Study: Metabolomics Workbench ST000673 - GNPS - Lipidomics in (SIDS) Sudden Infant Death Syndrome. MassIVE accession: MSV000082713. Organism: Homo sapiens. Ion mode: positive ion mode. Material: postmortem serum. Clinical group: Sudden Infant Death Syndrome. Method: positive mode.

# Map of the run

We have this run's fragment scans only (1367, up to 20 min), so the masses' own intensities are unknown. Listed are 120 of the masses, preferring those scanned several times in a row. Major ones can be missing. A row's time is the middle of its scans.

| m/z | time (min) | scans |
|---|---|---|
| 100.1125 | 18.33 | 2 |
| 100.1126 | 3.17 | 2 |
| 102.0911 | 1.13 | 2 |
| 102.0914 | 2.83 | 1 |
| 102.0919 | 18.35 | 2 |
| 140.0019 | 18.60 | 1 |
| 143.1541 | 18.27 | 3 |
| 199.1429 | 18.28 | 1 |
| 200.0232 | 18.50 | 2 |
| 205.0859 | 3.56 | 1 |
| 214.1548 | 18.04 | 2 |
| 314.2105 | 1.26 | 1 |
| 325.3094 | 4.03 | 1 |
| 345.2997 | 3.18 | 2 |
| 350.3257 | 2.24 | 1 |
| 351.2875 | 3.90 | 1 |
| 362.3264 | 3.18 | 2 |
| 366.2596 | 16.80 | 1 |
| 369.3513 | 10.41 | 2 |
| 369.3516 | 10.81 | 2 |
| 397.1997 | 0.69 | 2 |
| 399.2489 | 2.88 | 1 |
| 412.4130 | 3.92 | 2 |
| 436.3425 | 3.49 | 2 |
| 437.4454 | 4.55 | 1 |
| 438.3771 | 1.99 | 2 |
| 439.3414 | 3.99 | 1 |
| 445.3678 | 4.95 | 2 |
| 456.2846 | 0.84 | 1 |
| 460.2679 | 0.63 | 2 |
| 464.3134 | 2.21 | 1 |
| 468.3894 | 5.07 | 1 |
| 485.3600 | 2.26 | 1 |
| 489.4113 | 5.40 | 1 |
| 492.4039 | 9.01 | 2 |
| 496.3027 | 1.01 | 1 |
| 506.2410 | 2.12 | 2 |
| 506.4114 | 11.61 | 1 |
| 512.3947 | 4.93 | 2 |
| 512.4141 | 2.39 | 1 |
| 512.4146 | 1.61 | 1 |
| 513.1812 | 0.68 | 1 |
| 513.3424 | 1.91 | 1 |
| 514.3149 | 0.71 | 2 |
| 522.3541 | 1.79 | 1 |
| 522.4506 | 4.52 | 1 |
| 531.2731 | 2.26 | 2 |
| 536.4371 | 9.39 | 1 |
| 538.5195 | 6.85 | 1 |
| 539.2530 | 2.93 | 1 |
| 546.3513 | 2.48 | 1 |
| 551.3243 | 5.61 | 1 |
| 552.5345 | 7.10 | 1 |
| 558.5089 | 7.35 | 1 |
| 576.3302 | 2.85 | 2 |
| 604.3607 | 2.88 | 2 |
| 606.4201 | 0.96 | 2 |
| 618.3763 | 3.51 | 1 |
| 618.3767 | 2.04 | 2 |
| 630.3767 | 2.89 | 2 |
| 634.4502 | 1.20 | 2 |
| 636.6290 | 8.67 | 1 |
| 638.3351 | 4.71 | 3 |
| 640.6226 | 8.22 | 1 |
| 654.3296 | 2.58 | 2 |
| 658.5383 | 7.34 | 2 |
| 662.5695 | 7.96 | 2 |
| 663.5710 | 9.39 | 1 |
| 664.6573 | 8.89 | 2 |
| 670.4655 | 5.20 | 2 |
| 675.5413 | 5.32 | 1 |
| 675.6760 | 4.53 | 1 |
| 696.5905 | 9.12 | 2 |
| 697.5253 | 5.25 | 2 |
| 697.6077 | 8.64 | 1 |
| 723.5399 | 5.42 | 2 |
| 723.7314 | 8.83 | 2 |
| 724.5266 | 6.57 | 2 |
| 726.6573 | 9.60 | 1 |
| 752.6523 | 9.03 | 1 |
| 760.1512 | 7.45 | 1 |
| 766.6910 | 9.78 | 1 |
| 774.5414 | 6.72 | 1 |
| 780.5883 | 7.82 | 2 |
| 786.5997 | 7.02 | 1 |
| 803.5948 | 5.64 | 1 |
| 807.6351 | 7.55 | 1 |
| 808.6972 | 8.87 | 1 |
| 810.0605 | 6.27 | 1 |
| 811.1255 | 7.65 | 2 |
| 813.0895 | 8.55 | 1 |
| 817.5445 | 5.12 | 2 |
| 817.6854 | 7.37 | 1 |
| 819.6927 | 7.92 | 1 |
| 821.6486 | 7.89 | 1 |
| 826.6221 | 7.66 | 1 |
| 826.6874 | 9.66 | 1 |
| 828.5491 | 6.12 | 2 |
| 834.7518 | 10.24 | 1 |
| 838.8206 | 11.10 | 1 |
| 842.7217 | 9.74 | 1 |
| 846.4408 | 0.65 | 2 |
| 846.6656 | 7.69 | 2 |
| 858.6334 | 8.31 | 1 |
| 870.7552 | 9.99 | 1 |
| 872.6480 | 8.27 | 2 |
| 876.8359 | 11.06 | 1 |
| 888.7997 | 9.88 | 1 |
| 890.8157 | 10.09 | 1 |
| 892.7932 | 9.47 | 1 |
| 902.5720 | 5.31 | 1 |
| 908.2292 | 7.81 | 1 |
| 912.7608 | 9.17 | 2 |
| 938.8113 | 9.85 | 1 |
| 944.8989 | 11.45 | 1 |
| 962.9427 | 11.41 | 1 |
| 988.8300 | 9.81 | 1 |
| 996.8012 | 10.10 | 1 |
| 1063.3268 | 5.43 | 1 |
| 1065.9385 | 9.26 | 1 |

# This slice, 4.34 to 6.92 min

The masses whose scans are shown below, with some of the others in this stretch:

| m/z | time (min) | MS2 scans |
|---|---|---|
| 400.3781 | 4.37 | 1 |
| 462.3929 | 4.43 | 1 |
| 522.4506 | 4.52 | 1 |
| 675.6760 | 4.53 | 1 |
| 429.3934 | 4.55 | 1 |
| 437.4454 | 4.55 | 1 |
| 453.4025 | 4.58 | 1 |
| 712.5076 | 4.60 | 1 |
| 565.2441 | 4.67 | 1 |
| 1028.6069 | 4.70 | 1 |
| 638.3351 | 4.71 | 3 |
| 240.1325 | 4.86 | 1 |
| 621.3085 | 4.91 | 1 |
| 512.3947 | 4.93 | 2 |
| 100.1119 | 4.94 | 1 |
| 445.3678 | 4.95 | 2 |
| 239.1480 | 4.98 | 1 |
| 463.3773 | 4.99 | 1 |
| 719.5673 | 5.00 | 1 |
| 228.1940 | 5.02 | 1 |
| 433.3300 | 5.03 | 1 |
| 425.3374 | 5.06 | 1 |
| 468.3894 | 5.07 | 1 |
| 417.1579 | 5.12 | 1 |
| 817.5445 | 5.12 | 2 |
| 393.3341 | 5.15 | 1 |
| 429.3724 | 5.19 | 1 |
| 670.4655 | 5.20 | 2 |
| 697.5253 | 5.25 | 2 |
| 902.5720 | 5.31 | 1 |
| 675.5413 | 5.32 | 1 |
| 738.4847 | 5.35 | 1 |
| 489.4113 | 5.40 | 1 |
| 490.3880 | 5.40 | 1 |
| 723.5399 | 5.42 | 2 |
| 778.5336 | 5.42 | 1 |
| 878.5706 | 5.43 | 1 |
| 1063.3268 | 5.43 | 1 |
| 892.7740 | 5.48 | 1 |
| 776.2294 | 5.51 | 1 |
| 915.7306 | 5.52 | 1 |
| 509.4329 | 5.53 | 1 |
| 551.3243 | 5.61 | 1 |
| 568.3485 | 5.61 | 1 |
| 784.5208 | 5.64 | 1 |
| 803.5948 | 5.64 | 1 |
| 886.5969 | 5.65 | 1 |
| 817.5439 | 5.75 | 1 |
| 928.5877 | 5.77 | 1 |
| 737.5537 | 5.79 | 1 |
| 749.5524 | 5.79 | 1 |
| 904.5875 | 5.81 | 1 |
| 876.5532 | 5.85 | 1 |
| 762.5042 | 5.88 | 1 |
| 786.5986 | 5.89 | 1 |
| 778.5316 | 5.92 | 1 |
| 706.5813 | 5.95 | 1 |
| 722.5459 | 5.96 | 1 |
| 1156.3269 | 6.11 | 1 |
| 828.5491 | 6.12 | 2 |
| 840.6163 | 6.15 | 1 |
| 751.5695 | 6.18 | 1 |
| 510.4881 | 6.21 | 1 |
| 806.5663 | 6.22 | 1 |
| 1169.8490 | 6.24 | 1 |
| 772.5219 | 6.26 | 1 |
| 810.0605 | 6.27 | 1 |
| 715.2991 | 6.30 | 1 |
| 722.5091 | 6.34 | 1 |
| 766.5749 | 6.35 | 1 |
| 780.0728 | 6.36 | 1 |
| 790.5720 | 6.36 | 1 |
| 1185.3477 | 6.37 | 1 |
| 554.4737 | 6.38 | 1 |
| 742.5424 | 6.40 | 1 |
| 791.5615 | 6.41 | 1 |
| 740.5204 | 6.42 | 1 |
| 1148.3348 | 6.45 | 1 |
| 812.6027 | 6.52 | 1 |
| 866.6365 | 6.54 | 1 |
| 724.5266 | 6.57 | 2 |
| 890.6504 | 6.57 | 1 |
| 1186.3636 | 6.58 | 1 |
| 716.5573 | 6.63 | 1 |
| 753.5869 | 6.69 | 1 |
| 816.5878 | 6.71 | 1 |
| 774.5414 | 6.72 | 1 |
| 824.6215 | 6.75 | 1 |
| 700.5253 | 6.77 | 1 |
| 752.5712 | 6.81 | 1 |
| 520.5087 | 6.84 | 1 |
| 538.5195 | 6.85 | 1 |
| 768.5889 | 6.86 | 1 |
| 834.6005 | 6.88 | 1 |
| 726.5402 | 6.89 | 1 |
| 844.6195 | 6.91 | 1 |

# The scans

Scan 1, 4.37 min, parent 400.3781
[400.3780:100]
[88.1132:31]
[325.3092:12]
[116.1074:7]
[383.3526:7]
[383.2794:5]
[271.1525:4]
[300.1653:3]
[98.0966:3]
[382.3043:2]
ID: Ion C24H50NO3+, likely [M+H]+ of C24H49NO3; structure open.

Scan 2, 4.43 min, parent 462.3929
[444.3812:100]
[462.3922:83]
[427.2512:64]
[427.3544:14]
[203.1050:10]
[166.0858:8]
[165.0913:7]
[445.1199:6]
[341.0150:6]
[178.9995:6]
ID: Mass differences fit H2O to 444.3812, H2O + NH3 to 427.3544.

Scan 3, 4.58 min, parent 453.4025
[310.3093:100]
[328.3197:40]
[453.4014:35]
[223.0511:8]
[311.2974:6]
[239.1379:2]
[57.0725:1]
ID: Tentative formulas, best first: C27H53N2O3+, score 0.51. The first would be C27H52N2O3 as [M+H]+. Assuming C27H53N2O3+: fragment formulas: 328.3197 C20H42NO2+, 310.3093 C20H40NO+.

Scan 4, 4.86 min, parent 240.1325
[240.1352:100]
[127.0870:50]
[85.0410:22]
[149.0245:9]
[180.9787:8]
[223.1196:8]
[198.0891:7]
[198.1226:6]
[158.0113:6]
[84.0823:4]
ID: Mass differences fit C2H2O to 198.1226. Low-mass fragments fit 127.0870 C6H11N2O+.

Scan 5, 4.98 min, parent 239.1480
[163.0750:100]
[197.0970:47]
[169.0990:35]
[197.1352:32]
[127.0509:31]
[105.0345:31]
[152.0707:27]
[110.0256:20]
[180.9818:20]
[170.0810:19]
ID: Not annotated.

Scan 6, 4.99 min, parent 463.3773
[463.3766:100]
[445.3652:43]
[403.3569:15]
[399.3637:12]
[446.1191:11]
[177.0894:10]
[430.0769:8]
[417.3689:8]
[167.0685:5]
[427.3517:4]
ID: Ion formula probably C29H51O4+. This ion alone may not settle the call. Confidence 0.65.
Assigned peaks: 463.3766 C29H51O4+ (precursor) | 445.3652 C29H49O3+ loss of H2O | 403.3569 C27H47O2+ loss of C2H4O2 | 399.3637 C28H47O+ loss of CH2O2 + H2O

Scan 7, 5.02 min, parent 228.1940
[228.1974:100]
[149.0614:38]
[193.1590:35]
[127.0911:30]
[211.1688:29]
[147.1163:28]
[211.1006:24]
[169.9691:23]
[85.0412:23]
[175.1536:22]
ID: Ion formula probably C13H26NO2+. The call may need more than this one scan.

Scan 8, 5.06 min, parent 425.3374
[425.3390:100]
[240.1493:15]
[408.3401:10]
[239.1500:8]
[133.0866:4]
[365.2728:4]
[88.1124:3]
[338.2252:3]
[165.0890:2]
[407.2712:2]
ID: Low-mass fragments fit 133.0866 C6H13O3+, 88.1124 C5H14N+.

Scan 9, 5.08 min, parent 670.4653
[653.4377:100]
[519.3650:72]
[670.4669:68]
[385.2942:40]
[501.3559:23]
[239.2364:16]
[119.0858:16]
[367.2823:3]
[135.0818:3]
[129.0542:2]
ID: Ion formula probably C40H64NO7+. Confidence 0.62.
Assigned peaks: 670.4669 C40H64NO7+ (precursor) | 653.4377 C40H61O7+ loss of NH3 | 519.3650 C31H51O6+ | 501.3559 C31H49O5+ | 385.2942 C22H41O5+ | 239.2364 C16H31O+ | 119.0858 C9H11+

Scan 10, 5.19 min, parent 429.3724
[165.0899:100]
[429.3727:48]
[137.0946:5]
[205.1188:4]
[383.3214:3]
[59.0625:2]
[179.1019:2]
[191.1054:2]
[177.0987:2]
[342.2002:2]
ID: Ion formula probably C29H49O2+. The call may need more than this one scan.

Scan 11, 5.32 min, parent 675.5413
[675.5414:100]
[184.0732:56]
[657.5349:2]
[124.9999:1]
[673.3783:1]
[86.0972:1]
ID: sphingomyelin; SM 32:1;O2; C37H75N2O6P; [M+H]+.
Assigned peaks: 675.5414 C37H76N2O6P+ (precursor) | 184.0732 C5H15NO4P+

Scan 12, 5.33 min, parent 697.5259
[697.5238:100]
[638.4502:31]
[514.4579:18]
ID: Comes out with scan 11, and together they fit one molecule, C37H75N2O6P, as [M+H]+ there and [M+Na]+ here. Probably SM 32:1;O2, C37H75N2O6P, as [M+Na]+. Confidence 0.87.
Assigned peaks: 697.5238 C37H75N2NaO6P+ (precursor) | 638.4502 C34H66NNaO6P+ loss of C3H9N | 514.4579 C32H61NNaO2+

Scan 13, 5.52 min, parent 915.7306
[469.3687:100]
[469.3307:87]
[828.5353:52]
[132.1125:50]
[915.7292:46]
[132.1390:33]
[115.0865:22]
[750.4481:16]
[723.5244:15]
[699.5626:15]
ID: Low-mass fragments fit 132.1390 C7H18NO+, 132.1125 C5H14N3O+, 115.0865 C5H11N2O+.

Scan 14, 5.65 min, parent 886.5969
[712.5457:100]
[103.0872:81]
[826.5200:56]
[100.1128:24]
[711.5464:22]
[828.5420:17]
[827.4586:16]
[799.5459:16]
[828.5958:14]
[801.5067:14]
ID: Low-mass fragments fit 103.0872 C4H11N2O+, 100.1128 C6H14N+.

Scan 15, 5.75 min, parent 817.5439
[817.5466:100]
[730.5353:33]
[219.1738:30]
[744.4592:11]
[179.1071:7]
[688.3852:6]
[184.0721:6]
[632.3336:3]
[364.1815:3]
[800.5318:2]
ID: Ion formula probably C48H73N4O7+. Confidence 0.88. Class: Benzene and substituted derivatives. A better scan would help confirm this.
Assigned peaks: 817.5466 C48H73N4O7+ (precursor) | 744.4592 C44H62N3O7+ loss of C4H11N | 632.3336 C36H46N3O7+ | 364.1815 C25H22N3+ | 219.1738 C15H23O+ | 179.1071 C11H15O2+
Chance of each structure for C48H69N3O7 [M+NH4]+: CC(C)(C)c1cc(Cn2c(=O)n(Cc3cc(C(C)(C)C)c(O)c(C(C)(C)C)c3)c(=O)n(Cc3cc(C(C)(C)C)c(O)c(C(C)(C)CO)c3)c2=O)cc(C(C)(C)C)c1O (in silico) 7% | CC(C)(C)c1cc(Cn2c(=O)n(Cc3cc(C(C)(C)C)c(O)c(C(C)(C)C)c3)c(=O)n(Cc3cc(C(C)(C)C)c(O)c(C(C)(C)C)c3O)c2=O)cc(C(C)(C)C)c1O (in silico) 5% | none of these 88%

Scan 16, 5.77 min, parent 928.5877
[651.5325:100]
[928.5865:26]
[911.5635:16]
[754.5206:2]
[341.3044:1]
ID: A weak lead: PI 40:6, C49H83O13P, [M+NH4]+. Confidence 0.58.
Assigned peaks: 928.5865 C49H87NO13P+ (precursor) | 911.5635 C49H84O13P+ loss of NH3

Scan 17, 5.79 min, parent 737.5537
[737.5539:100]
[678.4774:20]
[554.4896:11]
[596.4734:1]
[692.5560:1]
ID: The ion is C40H79N2NaO6P+.

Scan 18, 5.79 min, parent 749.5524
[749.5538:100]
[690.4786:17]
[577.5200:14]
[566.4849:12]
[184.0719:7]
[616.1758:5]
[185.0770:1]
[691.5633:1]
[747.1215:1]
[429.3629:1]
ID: The ion is C41H79N2NaO6P+.

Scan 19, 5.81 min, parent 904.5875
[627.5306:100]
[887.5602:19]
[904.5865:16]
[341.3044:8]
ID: Ion formula probably C47H87NO13P+. This ion alone may not settle the call.

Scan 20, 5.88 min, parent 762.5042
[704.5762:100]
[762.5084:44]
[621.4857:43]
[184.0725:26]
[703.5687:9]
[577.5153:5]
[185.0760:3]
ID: The ion is C43H73NO8P+.

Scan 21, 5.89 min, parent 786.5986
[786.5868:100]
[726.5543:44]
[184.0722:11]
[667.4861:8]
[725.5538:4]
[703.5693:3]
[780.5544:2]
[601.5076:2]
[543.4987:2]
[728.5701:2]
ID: Ion formula probably C44H85NO8P+. The call may need more than this one scan. Confidence 0.61.
Assigned peaks: 726.5543 C42H79O7P+• | 543.4987 C33H67O5+ | 184.0722 C5H15NO4P+

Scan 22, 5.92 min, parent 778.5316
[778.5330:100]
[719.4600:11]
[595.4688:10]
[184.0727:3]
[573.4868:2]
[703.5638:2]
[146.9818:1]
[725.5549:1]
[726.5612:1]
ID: Ion formula probably C42H78NNaO8P+. Confidence 0.51.
Assigned peaks: 778.5330 C42H78NNaO8P+ (precursor) | 719.4600 C39H69NaO8P+ loss of C3H9N | 146.9818 C2H5NaO4P+

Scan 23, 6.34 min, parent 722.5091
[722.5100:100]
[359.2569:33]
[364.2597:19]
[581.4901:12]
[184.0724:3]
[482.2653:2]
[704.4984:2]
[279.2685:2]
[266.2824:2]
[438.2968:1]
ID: The ion is C41H73NO7P+. Confidence 1.00.
Assigned peaks: 722.5100 C41H73NO7P+ (precursor) | 704.4984 C41H71NO6P+ loss of H2O | 482.2653 C25H41NO6P+ | 364.2597 C18H39NO4P+ | 359.2569 C23H35O3+ | 279.2685 C19H35O+ | 184.0724 C5H15NO4P+

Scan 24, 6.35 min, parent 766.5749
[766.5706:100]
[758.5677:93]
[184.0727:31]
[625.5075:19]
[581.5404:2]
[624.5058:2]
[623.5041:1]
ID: The ion is C44H81NO7P+.

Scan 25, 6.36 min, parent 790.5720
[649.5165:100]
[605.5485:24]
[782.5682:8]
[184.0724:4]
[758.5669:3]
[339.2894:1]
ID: Ion formula probably C46H81NO7P+. Confidence 0.82.
Assigned peaks: 605.5485 C39H73O4+ | 184.0724 C5H15NO4P+

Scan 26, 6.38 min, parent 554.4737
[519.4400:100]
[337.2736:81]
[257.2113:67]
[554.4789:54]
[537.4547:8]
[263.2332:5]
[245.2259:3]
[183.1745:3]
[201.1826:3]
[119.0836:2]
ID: Ion C33H64NO5+, likely [M+NH4]+ of C33H60O5; structure open. Confidence 1.00.
Assigned peaks: 554.4789 C33H64NO5+ (precursor) | 537.4547 C33H61O5+ loss of NH3 | 519.4400 C33H59O4+ loss of H2O + NH3 | 337.2736 C21H37O3+ | 257.2113 C15H29O3+

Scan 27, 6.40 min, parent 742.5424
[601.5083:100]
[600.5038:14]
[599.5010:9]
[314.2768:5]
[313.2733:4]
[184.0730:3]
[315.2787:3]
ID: [M+H]+ of C41H76NO8P. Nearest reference: PE 36:3; the fit is partial.
Assigned peaks: 599.5010 C39H67O4+ | 313.2733 C19H37O3+ | 184.0730 C5H15NO4P+

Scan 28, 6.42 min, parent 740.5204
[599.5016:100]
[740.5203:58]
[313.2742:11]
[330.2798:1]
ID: The ion is C41H75NO8P+. Confidence 1.00.
Assigned peaks: 740.5203 C41H75NO8P+ (precursor) | 599.5016 C39H67O4+ | 313.2742 C19H37O3+

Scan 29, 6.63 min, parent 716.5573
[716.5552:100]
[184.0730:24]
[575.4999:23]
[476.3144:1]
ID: Ion C40H79NO7P+, likely [M+H]+ of C40H78NO7P; structure open. Confidence 0.99.
Assigned peaks: 716.5552 C40H79NO7P+ (precursor) | 575.4999 C37H67O4+ | 184.0730 C5H15NO4P+

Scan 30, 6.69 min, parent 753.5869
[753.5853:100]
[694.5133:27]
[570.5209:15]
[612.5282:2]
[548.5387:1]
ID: Lipid SM 36:1;O2 (C41H83N2O6P, [M+Na]+); chains and positions are not fixed. Confidence 0.95.
Assigned peaks: 753.5853 C41H83N2NaO6P+ (precursor) | 694.5133 C38H74NNaO6P+ loss of C3H9N

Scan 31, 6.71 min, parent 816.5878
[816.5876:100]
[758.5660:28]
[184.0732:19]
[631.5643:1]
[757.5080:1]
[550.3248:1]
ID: Lipid: PC O-40:8 (C48H82NO7P, [M+H]+).
Assigned peaks: 816.5876 C48H83NO7P+ (precursor) | 184.0732 C5H15NO4P+

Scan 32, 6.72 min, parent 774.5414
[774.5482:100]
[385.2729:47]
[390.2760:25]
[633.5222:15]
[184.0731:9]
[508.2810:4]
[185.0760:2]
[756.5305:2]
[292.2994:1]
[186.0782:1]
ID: The ion is C45H77NO7P+. Confidence 1.00. Class: Glycerophospholipids.
Assigned peaks: 774.5482 C45H77NO7P+ (precursor) | 756.5305 C45H75NO6P+ loss of H2O | 508.2810 C27H43NO6P+ | 390.2760 C20H41NO4P+ | 184.0731 C5H15NO4P+

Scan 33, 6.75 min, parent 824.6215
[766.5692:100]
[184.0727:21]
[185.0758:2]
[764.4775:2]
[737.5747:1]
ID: Ion formula probably C47H87NO8P+.

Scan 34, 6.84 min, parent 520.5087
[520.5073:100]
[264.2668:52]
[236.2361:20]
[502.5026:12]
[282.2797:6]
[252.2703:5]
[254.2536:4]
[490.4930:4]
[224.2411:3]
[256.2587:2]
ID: Ion formula probably C34H66NO2+. This ion alone may not settle the call.

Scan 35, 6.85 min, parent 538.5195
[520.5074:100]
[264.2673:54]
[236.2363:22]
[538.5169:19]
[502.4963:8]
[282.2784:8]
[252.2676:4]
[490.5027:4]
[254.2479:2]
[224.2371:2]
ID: Fragments are those of a ceramide. Mass fits Cer 34:1;O2, C34H67NO3, as [M+H]+. Sum composition; the individual chains are not resolved.
Assigned peaks: 538.5169 C34H68NO3+ (precursor) | 520.5074 C34H66NO2+ loss of H2O | 502.4963 C34H64NO+ loss of 2 H2O | 282.2784 C18H36NO+ | 264.2673 C18H34N+ | 252.2676 C17H34N+ | 236.2363 C16H30N+

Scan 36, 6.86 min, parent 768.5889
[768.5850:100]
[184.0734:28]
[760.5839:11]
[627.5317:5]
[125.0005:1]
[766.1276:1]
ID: Lipid: PC O-36:4 (C44H82NO7P, [M+H]+).
Assigned peaks: 768.5850 C44H83NO7P+ (precursor) | 627.5317 C41H71O4+ | 184.0734 C5H15NO4P+

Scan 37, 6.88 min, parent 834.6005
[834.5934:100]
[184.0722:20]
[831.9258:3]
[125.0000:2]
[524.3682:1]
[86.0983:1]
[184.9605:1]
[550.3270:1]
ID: Lipid: PC 40:6 (C48H84NO8P, [M+H]+). Only the total of carbons and double bonds is known.
Assigned peaks: 834.5934 C48H85NO8P+ (precursor) | 524.3682 C26H55NO7P+ | 184.0722 C5H15NO4P+ | 125.0000 C2H6O4P+

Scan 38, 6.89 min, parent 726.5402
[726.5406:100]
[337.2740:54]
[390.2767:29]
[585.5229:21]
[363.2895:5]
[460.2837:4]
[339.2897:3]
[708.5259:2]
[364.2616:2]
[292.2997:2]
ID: Lipid PE O-36:4 (C41H76NO7P, [M+H]+); chains and positions are not fixed. Confidence 0.99.
Assigned peaks: 726.5406 C41H77NO7P+ (precursor) | 585.5229 C39H69O3+ | 460.2837 C23H43NO6P+ | 363.2895 C23H39O3+ | 339.2897 C21H39O3+ | 337.2740 C21H37O3+

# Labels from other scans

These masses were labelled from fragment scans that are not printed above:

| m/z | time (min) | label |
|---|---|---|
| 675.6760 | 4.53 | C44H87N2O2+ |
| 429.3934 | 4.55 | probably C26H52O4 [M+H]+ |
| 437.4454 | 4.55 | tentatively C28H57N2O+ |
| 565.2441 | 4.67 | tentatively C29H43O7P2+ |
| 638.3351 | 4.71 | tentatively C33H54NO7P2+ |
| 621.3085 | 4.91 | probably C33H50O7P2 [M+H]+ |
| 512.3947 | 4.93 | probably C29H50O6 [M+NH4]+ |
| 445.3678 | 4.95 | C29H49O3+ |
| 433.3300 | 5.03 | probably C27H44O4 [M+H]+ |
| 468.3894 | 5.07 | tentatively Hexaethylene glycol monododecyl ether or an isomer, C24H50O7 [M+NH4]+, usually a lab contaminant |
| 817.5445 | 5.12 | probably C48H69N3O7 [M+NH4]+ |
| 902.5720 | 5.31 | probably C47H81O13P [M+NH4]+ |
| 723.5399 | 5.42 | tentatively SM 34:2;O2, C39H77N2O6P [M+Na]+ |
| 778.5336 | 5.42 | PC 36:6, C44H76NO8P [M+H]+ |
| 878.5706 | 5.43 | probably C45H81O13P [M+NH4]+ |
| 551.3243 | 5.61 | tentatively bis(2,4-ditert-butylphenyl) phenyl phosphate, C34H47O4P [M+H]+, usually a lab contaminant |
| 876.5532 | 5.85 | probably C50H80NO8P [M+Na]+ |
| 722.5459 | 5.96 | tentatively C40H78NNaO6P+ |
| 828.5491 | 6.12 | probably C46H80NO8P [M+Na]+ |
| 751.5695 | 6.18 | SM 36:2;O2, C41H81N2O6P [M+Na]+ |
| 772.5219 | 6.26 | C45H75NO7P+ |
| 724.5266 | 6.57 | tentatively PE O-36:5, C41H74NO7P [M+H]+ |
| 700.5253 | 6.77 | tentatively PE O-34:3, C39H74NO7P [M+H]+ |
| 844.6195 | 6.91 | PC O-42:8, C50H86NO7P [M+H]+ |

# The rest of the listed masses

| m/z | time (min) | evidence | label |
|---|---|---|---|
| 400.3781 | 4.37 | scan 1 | probably C24H49NO3 [M+H]+ |
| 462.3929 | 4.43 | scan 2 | unassigned |
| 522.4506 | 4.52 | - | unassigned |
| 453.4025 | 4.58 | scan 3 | unassigned |
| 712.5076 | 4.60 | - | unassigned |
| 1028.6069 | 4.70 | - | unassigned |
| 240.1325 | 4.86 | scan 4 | unassigned |
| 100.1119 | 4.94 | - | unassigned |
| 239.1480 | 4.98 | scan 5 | unassigned |
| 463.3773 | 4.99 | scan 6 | tentatively C29H51O4+ |
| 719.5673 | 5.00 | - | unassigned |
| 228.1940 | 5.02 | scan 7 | tentatively C13H26NO2+ |
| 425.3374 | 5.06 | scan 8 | unassigned |
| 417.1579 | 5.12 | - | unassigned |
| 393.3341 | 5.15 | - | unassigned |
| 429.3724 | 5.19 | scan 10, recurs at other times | tentatively C29H49O2+ (perhaps background, or a peak's tail) |
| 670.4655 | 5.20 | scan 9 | tentatively C40H64NO7+ |
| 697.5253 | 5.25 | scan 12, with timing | probably [M+Na]+ of the molecule that gives 675.5413 (SM 32:1;O2) |
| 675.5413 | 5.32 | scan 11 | SM 32:1;O2, C37H75N2O6P [M+H]+ |
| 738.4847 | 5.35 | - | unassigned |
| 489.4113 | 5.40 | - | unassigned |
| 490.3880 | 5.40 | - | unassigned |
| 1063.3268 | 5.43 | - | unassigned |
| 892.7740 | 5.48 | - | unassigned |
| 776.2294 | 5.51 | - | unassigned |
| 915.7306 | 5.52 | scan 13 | unassigned |
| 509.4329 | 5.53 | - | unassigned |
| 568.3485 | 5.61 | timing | probably [M+NH4]+ of the molecule that gives 551.3243 (tentatively bis(2,4-ditert-butylphenyl) phenyl phosphate), usually a lab contaminant |
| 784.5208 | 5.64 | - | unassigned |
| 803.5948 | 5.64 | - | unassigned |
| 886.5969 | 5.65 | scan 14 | unassigned |
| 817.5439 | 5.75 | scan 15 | tentatively C48H73N4O7+ |
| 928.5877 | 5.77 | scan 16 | tentatively PI 40:6, C49H83O13P [M+NH4]+ |
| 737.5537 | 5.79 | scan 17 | probably C40H79N2NaO6P+ |
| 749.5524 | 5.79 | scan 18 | probably C41H79N2NaO6P+ |
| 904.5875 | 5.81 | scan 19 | tentatively C47H87NO13P+ |
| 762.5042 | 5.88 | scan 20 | probably C43H73NO8P+ |
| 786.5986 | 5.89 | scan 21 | tentatively C44H85NO8P+ |
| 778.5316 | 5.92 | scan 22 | tentatively C42H78NNaO8P+ |
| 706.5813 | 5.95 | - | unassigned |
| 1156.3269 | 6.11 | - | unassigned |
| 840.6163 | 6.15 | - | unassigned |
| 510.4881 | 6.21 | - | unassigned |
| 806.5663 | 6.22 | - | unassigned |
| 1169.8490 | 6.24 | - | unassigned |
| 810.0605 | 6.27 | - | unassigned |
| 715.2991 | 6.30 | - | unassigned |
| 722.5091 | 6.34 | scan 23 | C41H73NO7P+ |
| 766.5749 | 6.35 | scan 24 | probably C44H81NO7P+ |
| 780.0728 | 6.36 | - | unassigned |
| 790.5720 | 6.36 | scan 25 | tentatively C46H81NO7P+ |
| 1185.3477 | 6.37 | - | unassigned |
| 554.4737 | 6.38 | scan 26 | probably C33H60O5 [M+NH4]+ |
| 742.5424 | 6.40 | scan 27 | tentatively PE 36:3 or an isomer, C41H76NO8P [M+H]+ |
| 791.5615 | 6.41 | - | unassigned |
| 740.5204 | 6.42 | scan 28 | C41H75NO8P+ |
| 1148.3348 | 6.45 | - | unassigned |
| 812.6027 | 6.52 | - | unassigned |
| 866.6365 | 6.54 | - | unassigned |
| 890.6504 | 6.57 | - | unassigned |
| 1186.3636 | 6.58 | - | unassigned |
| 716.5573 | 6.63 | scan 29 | probably C40H78NO7P [M+H]+ |
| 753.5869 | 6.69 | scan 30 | SM 36:1;O2, C41H83N2O6P [M+Na]+ |
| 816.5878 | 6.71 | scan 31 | PC O-40:8, C48H82NO7P [M+H]+ |
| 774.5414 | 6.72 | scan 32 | C45H77NO7P+ |
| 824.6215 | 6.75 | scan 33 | tentatively C47H87NO8P+ |
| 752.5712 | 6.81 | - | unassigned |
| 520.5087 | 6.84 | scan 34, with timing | probably [M+H-H2O]+ of the molecule that gives 538.5195 (Cer 34:1;O2) |
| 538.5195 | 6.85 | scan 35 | Cer 34:1;O2, C34H67NO3 [M+H]+ |
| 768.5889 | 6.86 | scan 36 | PC O-36:4, C44H82NO7P [M+H]+ |
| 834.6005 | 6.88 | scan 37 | PC 40:6, C48H84NO8P [M+H]+ |
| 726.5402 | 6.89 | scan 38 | PE O-36:4, C41H76NO7P [M+H]+ |

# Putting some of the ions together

- At 5.32 min, 2 masses probably come from one molecule, SM 32:1;O2 (C37H75N2O6P): 675.5413 [M+H]+ and 697.5253 [M+Na]+.
- At 5.61 min, 2 masses probably come from one molecule, tentatively bis(2,4-ditert-butylphenyl) phenyl phosphate (C34H47O4P), usually a lab contaminant: 551.3243 [M+H]+ and 568.3485 [M+NH4]+.
- At 6.85 min, 2 masses probably come from one molecule, Cer 34:1;O2 (C34H67NO3): 538.5195 [M+H]+ and 520.5087 [M+H-H2O]+.